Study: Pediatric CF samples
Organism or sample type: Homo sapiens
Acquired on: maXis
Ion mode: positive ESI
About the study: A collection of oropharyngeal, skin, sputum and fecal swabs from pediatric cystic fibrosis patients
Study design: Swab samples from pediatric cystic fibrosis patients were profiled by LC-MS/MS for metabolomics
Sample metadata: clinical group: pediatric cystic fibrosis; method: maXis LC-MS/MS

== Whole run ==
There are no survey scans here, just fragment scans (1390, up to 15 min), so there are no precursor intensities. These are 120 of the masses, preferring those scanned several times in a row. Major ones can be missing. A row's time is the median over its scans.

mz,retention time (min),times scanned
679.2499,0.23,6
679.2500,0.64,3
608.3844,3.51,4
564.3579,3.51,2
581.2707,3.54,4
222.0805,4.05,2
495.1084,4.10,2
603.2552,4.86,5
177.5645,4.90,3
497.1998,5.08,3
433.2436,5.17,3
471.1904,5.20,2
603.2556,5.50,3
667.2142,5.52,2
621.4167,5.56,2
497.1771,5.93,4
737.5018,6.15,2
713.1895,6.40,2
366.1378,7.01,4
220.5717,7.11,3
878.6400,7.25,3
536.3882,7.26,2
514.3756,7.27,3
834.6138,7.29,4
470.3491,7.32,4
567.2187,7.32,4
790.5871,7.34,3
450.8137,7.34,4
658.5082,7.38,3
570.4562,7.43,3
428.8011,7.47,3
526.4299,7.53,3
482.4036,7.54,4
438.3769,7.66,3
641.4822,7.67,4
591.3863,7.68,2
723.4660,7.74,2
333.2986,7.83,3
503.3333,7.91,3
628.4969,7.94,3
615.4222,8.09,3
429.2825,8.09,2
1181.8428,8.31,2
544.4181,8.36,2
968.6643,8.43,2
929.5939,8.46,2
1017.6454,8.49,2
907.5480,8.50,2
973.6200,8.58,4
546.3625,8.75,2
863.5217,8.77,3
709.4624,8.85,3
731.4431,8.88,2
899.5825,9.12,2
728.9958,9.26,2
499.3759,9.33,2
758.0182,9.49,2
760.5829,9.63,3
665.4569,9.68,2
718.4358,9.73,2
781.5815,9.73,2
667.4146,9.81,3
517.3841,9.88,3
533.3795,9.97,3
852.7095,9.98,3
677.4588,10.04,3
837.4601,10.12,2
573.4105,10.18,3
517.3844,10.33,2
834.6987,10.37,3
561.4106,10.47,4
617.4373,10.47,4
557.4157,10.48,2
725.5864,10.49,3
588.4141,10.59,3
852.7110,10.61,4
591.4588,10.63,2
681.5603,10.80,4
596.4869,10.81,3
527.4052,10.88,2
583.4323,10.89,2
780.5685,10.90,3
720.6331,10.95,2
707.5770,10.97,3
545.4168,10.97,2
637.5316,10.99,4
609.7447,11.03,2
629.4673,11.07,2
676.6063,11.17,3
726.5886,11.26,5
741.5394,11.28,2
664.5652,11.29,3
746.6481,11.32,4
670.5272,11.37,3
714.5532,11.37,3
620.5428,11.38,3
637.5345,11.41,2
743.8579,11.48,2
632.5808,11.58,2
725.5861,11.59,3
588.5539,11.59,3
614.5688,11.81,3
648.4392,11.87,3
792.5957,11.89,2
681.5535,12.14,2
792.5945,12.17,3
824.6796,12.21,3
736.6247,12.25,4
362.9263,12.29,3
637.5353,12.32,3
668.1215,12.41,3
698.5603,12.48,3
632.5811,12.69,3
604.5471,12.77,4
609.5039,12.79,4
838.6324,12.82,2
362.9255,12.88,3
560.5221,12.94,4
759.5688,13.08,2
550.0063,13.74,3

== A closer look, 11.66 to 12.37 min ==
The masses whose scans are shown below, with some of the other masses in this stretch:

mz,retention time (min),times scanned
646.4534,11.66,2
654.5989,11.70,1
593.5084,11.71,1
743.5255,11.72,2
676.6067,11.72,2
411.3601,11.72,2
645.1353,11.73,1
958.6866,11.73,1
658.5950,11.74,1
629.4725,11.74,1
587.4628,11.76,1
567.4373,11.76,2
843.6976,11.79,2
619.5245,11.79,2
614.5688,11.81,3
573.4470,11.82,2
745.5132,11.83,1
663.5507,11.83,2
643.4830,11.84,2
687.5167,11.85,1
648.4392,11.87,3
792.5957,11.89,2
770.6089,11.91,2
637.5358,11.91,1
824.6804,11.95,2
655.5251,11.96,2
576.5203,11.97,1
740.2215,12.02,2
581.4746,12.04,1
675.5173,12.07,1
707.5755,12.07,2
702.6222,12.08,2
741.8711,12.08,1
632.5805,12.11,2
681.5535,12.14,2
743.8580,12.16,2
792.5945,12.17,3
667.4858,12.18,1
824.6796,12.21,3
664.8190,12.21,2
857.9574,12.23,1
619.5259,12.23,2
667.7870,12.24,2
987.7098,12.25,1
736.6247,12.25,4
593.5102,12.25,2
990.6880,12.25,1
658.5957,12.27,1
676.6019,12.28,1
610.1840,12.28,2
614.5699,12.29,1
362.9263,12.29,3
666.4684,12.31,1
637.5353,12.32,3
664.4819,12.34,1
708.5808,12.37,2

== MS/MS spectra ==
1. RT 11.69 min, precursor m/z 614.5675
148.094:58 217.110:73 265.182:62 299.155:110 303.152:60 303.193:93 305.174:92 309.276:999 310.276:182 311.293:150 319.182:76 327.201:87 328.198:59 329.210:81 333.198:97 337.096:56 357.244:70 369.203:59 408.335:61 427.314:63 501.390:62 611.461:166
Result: C37H76NO5+; most likely C37H72O5 as [M+NH4]+. No structure assigned. This scan alone may not settle the call. Estimated probability 0.77.

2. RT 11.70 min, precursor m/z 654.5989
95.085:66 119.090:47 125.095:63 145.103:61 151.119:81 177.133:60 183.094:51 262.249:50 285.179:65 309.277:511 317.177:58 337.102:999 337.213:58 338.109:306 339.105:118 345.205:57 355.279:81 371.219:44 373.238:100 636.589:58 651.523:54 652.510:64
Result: Tentative composition C40H80NO5+. This scan alone may not settle the call.

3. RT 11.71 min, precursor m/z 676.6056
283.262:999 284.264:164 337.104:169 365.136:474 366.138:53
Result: Likely CCCCCCCCCCCCCCCC(=O)OCCOCCOCCOCCOCCOCCCCCCCCCCCCC or a close isomer (C39H78O7, [M+NH4]+). Estimated probability 0.73.

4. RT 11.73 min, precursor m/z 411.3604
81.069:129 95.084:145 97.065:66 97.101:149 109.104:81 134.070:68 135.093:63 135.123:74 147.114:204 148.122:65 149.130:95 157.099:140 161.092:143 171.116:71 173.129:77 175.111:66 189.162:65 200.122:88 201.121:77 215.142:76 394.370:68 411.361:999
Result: Peaks explained: 215.142 C15H19O+, 175.111 C12H15O+, 171.116 C13H15+, 97.101 C7H13+, 97.065 C6H9O+, 81.069 C6H9+. Tentative composition C29H47O+.

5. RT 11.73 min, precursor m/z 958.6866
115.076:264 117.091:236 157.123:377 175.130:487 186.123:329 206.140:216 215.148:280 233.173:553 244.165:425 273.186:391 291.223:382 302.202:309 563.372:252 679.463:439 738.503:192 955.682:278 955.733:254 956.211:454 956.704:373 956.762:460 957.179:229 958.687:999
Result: By mass alone: 117.091 C6H13O2+, 115.076 C6H11O2+. No formula scored well. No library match.

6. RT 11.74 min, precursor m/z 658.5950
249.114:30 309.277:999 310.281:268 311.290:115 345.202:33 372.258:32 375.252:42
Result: Tentative composition C39H80NO6+. Estimated probability 0.59.
Ranked candidates for C39H76O6 [M+NH4]+: CCCCCCCCC=CCCCCCCCC(=O)OCCOCCOCCOCCOCCCCCCCCCCCCC (in silico), p=0.15; something else, p=0.85

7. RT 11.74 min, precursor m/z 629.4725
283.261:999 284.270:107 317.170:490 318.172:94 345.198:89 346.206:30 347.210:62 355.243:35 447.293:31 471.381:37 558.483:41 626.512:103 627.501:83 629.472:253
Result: Tentative composition C39H65O6+. This scan alone may not settle the call. Estimated probability 0.79.

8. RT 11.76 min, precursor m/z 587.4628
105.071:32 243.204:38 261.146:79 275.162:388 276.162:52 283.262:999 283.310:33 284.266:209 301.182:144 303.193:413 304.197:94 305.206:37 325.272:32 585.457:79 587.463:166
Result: Tentative composition C37H63O5+. This scan alone may not settle the call. Estimated probability 0.88.

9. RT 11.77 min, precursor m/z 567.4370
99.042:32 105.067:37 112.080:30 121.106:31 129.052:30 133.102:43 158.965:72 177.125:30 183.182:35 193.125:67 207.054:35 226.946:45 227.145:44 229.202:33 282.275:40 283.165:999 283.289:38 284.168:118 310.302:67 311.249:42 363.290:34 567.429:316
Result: Tentative composition C37H59O4+. This scan alone may not settle the call. Some main peaks are unassigned, so the spectrum may be mixed.

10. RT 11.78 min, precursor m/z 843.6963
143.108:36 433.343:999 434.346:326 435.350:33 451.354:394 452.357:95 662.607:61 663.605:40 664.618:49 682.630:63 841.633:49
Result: Tentative composition C58H92NaO2+. Estimated probability 0.85.

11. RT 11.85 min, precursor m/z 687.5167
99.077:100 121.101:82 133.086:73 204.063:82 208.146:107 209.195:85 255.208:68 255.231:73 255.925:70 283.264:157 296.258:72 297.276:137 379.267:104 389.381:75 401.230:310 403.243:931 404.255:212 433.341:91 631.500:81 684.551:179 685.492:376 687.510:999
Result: By mass alone: 133.086 C6H13O3+, 121.101 C9H13+. No formula scored well. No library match.

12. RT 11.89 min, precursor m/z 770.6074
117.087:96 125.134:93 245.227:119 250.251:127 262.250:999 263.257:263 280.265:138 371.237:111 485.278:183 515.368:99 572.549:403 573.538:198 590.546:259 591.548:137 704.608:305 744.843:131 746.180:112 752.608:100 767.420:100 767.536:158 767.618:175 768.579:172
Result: Precursor loses C6H12O6 to 590.546. The ion is C44H84NO9+. This scan alone may not settle the call.

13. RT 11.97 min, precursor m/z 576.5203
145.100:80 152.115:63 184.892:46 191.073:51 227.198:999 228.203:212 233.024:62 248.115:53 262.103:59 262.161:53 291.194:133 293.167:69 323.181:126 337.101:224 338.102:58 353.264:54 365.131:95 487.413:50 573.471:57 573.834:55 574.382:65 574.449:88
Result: Tentative composition C33H70NO6+. This scan alone may not settle the call. Some main peaks are unassigned, so the spectrum may be mixed.

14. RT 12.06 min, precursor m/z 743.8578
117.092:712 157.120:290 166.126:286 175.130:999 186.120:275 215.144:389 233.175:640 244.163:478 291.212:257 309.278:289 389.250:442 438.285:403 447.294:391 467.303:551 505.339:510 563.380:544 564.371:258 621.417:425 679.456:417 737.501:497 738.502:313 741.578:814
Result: By mass alone: 117.092 C6H13O2+. No formula scored well. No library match.

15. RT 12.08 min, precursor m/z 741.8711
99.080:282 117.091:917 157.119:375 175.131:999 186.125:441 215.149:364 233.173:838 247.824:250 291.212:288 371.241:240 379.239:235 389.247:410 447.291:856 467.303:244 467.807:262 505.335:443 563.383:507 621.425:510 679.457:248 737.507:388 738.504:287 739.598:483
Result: By mass alone: 117.091 C6H13O2+. No formula scored well. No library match.

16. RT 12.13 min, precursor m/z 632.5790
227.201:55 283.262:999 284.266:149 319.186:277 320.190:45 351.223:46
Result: Tentatively CCCCCCCCCCCCCCCC(=O)OCCOCCOCCOCCOCCCCCCCCCCCCC or a related isomer (C37H74O6, [M+NH4]+). Estimated probability 0.51. Likely class: Fatty Acyls.
Ranked candidates for C37H74O6 [M+NH4]+: CCCCCCCCCCCCCCCC(=O)OCCOCCOCCOCCOCCCCCCCCCCCCC, p=0.39; something else, p=0.61

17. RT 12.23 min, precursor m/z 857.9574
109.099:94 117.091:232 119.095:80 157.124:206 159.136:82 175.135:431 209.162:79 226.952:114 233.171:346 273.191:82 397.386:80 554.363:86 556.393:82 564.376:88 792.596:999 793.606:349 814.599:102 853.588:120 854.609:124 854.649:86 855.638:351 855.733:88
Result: By mass alone: 117.091 C6H13O2+. No formula scored well. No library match.

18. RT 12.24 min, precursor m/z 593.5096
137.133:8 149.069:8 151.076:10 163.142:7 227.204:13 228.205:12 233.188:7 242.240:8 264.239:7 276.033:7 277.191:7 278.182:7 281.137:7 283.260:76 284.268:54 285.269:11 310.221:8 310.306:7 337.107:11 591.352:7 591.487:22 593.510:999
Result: Tentative composition C35H70NaO5+. This ion alone may not settle the call.

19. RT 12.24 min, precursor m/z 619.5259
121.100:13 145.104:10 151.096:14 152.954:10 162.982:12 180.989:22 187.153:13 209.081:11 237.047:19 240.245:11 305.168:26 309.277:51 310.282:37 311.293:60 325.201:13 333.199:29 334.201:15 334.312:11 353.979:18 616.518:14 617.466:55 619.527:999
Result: Tentative composition C37H72NaO5+. This ion alone may not settle the call.

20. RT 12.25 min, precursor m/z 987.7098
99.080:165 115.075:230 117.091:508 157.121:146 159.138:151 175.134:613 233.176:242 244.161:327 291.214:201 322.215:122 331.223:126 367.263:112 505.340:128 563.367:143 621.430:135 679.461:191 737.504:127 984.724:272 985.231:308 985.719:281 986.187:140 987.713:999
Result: By mass alone: 159.138 C9H19O2+, 117.091 C6H13O2+, 115.075 C6H11O2+, 99.080 C6H11O+. No formula scored well. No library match.

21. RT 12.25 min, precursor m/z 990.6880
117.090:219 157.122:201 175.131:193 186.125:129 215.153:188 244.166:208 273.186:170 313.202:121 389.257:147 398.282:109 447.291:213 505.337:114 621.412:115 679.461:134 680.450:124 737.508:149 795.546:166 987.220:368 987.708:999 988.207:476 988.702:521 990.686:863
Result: By mass alone: 157.122 C9H17O2+. No formula scored well. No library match.

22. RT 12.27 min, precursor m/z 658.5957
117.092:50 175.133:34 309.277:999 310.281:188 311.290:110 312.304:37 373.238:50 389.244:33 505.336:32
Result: Assigned product ions: 309.277 C20H37O2+, 117.092 C6H13O2+. Tentative composition C39H80NO6+. Estimated probability 0.59.
Ranked candidates for C39H76O6 [M+NH4]+: CCCCCCCCC=CCCCCCCCC(=O)OCCOCCOCCOCCOCCCCCCCCCCCCC (in silico), p=0.15; something else, p=0.85

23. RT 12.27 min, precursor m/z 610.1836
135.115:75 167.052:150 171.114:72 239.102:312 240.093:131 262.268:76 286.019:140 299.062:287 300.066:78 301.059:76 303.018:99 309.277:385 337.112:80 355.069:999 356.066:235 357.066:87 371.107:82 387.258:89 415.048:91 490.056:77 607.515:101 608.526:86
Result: Likely siloxane background ion. This scan alone may not settle the call. Estimated probability 0.93.

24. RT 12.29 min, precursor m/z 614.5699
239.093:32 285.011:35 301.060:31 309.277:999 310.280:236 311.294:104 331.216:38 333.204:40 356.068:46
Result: C37H76NO5+; most likely C37H72O5 as [M+NH4]+. No structure assigned. Estimated probability 0.80.

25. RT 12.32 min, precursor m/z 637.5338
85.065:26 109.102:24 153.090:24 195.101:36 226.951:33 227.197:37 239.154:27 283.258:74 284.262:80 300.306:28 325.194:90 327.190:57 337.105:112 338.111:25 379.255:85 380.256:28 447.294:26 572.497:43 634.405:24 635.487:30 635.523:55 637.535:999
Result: Tentative composition C37H74NaO6+. This ion alone may not settle the call.

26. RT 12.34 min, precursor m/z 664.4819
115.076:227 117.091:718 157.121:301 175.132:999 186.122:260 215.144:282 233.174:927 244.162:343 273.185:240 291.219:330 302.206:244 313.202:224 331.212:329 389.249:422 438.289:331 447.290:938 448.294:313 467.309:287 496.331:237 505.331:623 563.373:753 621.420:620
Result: By mass alone: 117.091 C6H13O2+, 115.076 C6H11O2+. No formula scored well. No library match.

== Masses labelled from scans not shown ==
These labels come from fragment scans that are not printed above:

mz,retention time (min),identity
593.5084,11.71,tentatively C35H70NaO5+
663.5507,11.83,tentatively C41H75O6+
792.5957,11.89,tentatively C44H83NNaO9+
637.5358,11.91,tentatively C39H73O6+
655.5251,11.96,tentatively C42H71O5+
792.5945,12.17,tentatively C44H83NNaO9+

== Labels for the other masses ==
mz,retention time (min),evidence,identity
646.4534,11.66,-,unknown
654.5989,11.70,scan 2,tentatively C40H80NO5+
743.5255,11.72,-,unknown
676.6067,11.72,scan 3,"likely CCCCCCCCCCCCCCCC(=O)OCCOCCOCCOCCOCCOCCCCCCCCCCCCC or an isomer, C39H78O7 [M+NH4]+, usually a lab contaminant"
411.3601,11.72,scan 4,tentatively C29H47O+
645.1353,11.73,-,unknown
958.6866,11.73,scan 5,unknown
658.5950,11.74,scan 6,tentatively C39H80NO6+
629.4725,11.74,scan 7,tentatively C39H65O6+
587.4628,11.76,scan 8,tentatively C37H63O5+
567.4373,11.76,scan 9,tentatively C37H59O4+ (the spectrum may be mixed)
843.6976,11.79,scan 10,tentatively C58H92NaO2+
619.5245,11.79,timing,probably [M+Na]+ of the molecule that gives 614.5688 (C37H72O5)
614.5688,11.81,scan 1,probably C37H72O5 [M+NH4]+
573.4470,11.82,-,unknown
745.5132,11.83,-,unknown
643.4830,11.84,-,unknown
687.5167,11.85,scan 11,unknown
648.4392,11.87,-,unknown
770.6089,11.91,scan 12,probably C44H84NO9+
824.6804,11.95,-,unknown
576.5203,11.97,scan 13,tentatively C33H70NO6+ (the spectrum may be mixed)
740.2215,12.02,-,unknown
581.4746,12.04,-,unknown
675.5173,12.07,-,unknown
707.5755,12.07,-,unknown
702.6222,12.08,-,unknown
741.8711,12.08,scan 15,unknown
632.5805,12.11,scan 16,"tentatively CCCCCCCCCCCCCCCC(=O)OCCOCCOCCOCCOCCCCCCCCCCCCC or an isomer, C37H74O6 [M+NH4]+, usually a lab contaminant"
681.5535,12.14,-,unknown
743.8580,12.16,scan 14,unknown
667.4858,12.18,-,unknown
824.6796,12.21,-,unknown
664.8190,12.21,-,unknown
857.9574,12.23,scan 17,unknown
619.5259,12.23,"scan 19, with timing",probably [M+Na]+ of the molecule that gives 614.5699 (C37H72O5)
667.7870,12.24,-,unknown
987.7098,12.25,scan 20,unknown
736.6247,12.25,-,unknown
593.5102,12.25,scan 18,tentatively C35H70NaO5+
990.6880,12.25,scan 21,unknown
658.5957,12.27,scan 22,tentatively C39H80NO6+
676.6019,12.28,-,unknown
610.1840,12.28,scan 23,probably a siloxane background ion
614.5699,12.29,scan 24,probably C37H72O5 [M+NH4]+
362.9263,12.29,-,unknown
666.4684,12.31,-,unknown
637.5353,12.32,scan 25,tentatively C37H74NaO6+
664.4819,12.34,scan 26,unknown
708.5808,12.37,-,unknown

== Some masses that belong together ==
- At 11.81 min, 2 masses probably come from one molecule, C37H72O5: 614.5688 [M+NH4]+ and 619.5245 [M+Na]+.
- At 12.29 min, 2 masses probably come from one molecule, C37H72O5: 614.5699 [M+NH4]+ and 619.5259 [M+Na]+.